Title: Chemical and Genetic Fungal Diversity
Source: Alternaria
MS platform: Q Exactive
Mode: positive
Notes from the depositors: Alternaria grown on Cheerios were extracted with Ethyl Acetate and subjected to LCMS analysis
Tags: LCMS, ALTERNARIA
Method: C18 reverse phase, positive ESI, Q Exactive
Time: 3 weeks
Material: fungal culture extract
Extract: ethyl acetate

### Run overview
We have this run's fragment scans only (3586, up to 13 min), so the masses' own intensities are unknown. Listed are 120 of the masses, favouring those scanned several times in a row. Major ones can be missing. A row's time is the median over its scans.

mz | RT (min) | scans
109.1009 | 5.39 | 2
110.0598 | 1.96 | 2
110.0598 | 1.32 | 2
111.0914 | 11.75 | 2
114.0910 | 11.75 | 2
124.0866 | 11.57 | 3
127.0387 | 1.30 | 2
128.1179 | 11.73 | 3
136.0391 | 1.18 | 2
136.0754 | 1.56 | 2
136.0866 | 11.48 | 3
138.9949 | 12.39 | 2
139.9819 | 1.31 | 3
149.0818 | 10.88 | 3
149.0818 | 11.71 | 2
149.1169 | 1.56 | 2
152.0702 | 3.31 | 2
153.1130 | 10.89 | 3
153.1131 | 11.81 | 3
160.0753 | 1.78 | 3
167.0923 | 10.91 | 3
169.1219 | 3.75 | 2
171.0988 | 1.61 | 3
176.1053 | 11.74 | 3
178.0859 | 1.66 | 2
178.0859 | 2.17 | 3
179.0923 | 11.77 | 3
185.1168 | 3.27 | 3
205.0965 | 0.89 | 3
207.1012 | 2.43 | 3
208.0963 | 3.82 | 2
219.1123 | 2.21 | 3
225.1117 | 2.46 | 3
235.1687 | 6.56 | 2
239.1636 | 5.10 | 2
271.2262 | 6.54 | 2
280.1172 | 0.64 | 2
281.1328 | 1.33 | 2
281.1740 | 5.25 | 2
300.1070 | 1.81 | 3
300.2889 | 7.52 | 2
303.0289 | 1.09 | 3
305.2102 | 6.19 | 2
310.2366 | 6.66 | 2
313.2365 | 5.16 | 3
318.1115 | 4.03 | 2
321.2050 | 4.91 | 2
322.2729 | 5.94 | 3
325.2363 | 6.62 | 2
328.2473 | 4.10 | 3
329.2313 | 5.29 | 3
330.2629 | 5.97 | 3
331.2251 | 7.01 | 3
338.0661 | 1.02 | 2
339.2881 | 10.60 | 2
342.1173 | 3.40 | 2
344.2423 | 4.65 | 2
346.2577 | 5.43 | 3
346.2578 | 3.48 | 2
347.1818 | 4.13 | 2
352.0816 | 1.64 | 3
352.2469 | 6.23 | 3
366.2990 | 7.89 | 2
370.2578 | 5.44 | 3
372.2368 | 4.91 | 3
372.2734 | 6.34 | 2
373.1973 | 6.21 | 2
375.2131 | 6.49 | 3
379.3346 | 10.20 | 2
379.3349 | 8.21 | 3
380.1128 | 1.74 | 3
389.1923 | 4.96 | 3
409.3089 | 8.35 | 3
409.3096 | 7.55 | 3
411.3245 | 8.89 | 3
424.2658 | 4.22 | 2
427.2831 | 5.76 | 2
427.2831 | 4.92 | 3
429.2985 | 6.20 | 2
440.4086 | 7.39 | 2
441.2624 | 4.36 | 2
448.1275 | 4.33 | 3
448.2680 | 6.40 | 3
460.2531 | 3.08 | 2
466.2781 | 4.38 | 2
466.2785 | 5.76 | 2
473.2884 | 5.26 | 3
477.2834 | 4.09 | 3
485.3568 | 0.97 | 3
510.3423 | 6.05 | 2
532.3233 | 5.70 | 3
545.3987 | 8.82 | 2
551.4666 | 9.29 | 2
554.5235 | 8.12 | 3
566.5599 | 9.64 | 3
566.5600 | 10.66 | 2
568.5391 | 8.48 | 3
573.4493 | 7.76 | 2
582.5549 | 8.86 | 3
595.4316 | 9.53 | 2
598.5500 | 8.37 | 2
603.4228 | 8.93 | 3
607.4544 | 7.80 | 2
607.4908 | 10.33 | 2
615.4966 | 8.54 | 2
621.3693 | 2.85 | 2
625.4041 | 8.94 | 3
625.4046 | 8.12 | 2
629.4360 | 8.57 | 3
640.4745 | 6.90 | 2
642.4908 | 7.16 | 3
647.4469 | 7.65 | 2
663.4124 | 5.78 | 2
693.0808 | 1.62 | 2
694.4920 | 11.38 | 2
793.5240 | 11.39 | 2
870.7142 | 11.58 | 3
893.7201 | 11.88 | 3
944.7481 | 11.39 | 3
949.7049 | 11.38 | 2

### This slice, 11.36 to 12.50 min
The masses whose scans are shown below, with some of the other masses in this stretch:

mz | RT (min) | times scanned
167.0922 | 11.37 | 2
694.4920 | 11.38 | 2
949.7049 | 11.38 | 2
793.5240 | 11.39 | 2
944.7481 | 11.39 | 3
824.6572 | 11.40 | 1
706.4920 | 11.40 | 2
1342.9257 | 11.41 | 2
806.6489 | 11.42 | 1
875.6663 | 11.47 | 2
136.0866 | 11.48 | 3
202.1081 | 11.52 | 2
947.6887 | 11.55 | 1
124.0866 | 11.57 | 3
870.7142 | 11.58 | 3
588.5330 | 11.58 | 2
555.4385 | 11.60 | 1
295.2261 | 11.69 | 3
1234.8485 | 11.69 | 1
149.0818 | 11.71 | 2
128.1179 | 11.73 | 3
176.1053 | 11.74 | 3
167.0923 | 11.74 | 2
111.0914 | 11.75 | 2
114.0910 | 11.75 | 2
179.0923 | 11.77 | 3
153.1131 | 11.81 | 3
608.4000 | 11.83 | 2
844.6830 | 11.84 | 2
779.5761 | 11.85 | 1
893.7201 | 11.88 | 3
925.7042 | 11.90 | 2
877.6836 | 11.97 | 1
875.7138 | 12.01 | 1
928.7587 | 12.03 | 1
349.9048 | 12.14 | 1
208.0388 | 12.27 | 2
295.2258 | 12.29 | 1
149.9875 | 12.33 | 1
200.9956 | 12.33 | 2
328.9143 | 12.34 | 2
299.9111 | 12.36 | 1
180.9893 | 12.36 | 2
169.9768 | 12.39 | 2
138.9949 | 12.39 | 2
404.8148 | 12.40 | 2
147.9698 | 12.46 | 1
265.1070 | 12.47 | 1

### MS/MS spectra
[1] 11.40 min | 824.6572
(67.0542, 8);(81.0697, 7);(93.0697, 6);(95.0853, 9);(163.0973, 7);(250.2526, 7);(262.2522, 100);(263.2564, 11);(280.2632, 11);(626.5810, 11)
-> A weak lead: HexCer 42:3;O3, C48H89NO9, [M+H]+. Estimated probability 0.56.
Assigned peaks: m/z 67.0542 C5H7+; m/z 81.0697 C6H9+; m/z 93.0697 C7H9+; m/z 95.0853 C7H11+; m/z 250.2526 C17H32N+; m/z 262.2522 C18H32N+; m/z 280.2632 C18H34NO+

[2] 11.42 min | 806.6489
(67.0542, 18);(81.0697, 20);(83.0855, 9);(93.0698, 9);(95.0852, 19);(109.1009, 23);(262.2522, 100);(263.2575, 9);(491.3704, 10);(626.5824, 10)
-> Elutes with scan 1, and the two masses fit one molecule, C48H89NO9, as [M+H]+ there and [M+H-H2O]+ here. The ion is then C48H88NO8+.
Assigned peaks: m/z 67.0542 C5H7+; m/z 81.0697 C6H9+; m/z 83.0855 C6H11+; m/z 93.0698 C7H9+; m/z 95.0852 C7H11+; m/z 109.1009 C8H13+; m/z 262.2522 C18H32N+; m/z 491.3704 C30H51O5+

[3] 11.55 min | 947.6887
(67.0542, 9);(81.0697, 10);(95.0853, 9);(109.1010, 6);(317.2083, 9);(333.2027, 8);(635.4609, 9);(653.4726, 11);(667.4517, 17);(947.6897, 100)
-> Low-mass fragments fit 109.1010 C8H13+, 95.0853 C7H11+, 81.0697 C6H9+, 67.0542 C5H7+.

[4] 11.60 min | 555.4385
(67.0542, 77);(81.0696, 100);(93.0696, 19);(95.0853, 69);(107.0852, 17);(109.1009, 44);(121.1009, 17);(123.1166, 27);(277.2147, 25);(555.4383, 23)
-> Ranked ion formulas (unconfirmed): C36H59O4+, score 0.88. Under C36H59O4+: peaks explained: 277.2147 C18H29O2+, 123.1166 C9H15+, 109.1009 C8H13+, 107.0852 C8H11+, 95.0853 C7H11+, 93.0696 C7H9+, 81.0696 C6H9+, 67.0542 C5H7+.

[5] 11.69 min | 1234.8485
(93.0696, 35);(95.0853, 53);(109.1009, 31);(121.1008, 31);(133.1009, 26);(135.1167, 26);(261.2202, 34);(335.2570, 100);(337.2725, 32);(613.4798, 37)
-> Tentative composition C64H125NNaO17S+. This ion alone may not settle the call. Estimated probability 0.67.
Assigned peaks: m/z 93.0696 C7H9+; m/z 95.0853 C7H11+; m/z 109.1009 C8H13+; m/z 135.1167 C10H15+; m/z 261.2202 C18H29O+; m/z 335.2570 C21H35O3+; m/z 337.2725 C21H37O3+

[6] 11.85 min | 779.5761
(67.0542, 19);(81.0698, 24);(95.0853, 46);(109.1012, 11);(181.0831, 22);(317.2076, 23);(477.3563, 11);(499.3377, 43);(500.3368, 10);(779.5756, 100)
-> Tentative composition C47H80NaO7+.
Assigned peaks: m/z 67.0542 C5H7+; m/z 81.0698 C6H9+; m/z 95.0853 C7H11+; m/z 109.1012 C8H13+; m/z 181.0831 C8H14NaO3+; m/z 317.2076 C18H30NaO3+; m/z 477.3563 C29H49O5+; m/z 499.3377 C29H48NaO5+; m/z 779.5756 C47H80NaO7+ (precursor)

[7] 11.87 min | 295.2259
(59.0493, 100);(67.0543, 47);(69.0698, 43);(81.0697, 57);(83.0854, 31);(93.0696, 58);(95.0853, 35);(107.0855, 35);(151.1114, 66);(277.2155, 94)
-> A weak lead: FA 18:3;O, C18H30O3, [M+H]+. Estimated probability 0.55.
Assigned peaks: m/z 59.0493 C3H7O+; m/z 67.0543 C5H7+; m/z 69.0698 C5H9+; m/z 81.0697 C6H9+; m/z 83.0854 C6H11+; m/z 93.0696 C7H9+; m/z 95.0853 C7H11+; m/z 107.0855 C8H11+ loss of C10H20O3; m/z 151.1114 C10H15O+ loss of C8H16O2; m/z 277.2155 C18H29O2+ loss of H2O

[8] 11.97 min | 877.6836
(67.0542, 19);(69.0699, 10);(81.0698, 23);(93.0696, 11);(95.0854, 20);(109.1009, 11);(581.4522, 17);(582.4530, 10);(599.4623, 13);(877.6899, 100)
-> Low-mass fragments fit 109.1009 C8H13+, 95.0854 C7H11+, 93.0696 C7H9+, 81.0698 C6H9+, 69.0699 C5H9+, 67.0542 C5H7+.

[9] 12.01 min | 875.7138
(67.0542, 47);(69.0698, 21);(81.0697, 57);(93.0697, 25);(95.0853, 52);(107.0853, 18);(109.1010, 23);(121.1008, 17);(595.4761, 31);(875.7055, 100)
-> Low-mass fragments fit 109.1010 C8H13+, 107.0853 C8H11+, 95.0853 C7H11+, 93.0697 C7H9+, 81.0697 C6H9+, 69.0698 C5H9+, 67.0542 C5H7+.

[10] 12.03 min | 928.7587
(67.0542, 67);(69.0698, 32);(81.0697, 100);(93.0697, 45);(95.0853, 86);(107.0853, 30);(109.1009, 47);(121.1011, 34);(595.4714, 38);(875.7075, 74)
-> Tentative composition C57H102NO8+. Estimated probability 0.51.
Assigned peaks: m/z 67.0542 C5H7+; m/z 69.0698 C5H9+; m/z 81.0697 C6H9+; m/z 93.0697 C7H9+; m/z 95.0853 C7H11+; m/z 107.0853 C8H11+; m/z 109.1009 C8H13+; m/z 595.4714 C39H63O4+; m/z 875.7075 C57H95O6+ loss of 2 H2O + NH3

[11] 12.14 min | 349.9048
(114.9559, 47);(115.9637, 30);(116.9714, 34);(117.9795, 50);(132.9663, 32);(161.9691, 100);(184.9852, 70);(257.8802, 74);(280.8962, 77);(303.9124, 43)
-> Likely inorganic or metal-containing ion. Estimated probability 0.80.

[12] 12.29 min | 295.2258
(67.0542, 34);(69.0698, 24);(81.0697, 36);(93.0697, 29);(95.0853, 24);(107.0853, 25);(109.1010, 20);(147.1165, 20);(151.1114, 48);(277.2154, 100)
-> A weak lead: FA 18:3;O, C18H30O3, [M+H]+. Estimated probability 0.56.
Assigned peaks: m/z 67.0542 C5H7+; m/z 69.0698 C5H9+; m/z 81.0697 C6H9+; m/z 93.0697 C7H9+; m/z 95.0853 C7H11+; m/z 107.0853 C8H11+ loss of C10H20O3; m/z 109.1010 C8H13+ loss of C10H18O3; m/z 147.1165 C11H15+ loss of C7H16O3; m/z 151.1114 C10H15O+ loss of C8H16O2; m/z 277.2154 C18H29O2+ loss of H2O

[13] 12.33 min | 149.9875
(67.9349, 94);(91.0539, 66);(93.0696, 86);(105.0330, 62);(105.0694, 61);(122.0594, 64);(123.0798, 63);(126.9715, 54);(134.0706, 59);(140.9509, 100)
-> Likely inorganic or metal-containing ion. A better scan would help confirm this. Estimated probability 0.78.

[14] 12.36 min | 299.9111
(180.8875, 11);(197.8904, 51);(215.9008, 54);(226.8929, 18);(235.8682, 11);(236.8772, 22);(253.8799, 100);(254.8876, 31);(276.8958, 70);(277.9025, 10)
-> Likely inorganic or metal-containing ion. Estimated probability 0.80.

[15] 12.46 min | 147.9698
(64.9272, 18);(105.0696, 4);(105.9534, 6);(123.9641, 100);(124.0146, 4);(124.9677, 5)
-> Likely inorganic or metal-containing ion. Estimated probability 0.80.

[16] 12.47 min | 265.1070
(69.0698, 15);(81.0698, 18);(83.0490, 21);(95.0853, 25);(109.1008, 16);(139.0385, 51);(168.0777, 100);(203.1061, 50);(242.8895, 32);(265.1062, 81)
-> Tentatively COc1cc(C(C)C2OC(=O)C=C2C)oc(=O)c1C or a related isomer (C14H16O5, [M+H]+). Estimated probability 0.50.
Chance of each structure for C14H16O5 [M+H]+: 0.31 COc1cc(C(C)C2OC(=O)C=C2C)oc(=O)c1C; 0.69 none of these
Assigned peaks: m/z 69.0698 C5H9+ loss of C9H8O5; m/z 81.0698 C6H9+ loss of C8H8O5; m/z 83.0490 C5H7O+ loss of C9H10O4; m/z 95.0853 C7H11+ loss of C7H6O5; m/z 109.1008 C8H13+ loss of C6H4O5; m/z 139.0385 C7H7O3+ loss of C7H10O2; m/z 168.0777 C9H12O3+•; m/z 203.1061 C13H15O2+ loss of CH2O3; m/z 265.1062 C14H17O5+ (precursor)

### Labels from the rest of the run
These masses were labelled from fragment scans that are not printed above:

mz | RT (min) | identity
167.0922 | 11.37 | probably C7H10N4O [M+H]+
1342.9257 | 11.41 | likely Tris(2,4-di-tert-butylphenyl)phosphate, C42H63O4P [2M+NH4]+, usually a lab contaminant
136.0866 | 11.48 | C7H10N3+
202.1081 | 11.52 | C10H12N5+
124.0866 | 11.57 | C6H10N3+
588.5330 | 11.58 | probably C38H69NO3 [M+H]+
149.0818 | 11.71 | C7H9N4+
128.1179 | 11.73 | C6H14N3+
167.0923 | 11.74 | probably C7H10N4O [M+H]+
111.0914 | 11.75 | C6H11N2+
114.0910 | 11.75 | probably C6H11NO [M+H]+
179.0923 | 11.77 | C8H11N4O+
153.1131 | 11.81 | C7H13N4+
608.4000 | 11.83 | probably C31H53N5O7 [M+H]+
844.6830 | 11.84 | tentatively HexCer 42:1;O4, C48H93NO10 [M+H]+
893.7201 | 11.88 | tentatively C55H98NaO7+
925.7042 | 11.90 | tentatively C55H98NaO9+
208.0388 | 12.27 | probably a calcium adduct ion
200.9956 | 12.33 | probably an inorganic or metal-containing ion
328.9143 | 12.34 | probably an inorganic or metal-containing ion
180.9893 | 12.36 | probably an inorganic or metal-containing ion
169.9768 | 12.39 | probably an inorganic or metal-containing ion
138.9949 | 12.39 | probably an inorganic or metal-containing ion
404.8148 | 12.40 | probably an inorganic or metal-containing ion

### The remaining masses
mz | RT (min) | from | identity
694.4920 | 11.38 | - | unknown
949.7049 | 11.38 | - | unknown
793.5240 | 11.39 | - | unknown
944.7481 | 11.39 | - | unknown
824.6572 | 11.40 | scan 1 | tentatively HexCer 42:3;O3, C48H89NO9 [M+H]+
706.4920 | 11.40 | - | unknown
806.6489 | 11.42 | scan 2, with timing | probably [M+H-H2O]+ of the molecule that gives 824.6572 (tentatively HexCer 42:3;O3)
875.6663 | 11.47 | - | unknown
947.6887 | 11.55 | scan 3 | unknown
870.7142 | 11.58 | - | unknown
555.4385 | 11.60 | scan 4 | unknown
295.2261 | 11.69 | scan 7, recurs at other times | tentatively FA 18:3;O, C18H30O3 [M+H]+ (perhaps background, or a peak's tail)
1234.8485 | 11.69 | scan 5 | tentatively C64H125NNaO17S+
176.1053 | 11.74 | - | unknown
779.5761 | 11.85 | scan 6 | tentatively C47H80NaO7+
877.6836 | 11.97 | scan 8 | unknown
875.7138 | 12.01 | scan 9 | unknown
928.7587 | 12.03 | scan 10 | tentatively C57H102NO8+
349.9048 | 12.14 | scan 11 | probably an inorganic or metal-containing ion
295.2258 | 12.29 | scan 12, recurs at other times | tentatively FA 18:3;O, C18H30O3 [M+H]+ (perhaps background, or a peak's tail)
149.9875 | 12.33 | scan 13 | probably an inorganic or metal-containing ion
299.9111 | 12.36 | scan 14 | probably an inorganic or metal-containing ion
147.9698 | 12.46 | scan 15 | probably an inorganic or metal-containing ion
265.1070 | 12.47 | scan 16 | tentatively COc1cc(C(C)C2OC(=O)C=C2C)oc(=O)c1C or an isomer, C14H16O5 [M+H]+

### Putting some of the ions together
- At 11.40 min, 2 masses probably come from one molecule, tentatively HexCer 42:3;O3 (C48H89NO9): 824.6572 [M+H]+ and 806.6489 [M+H-H2O]+.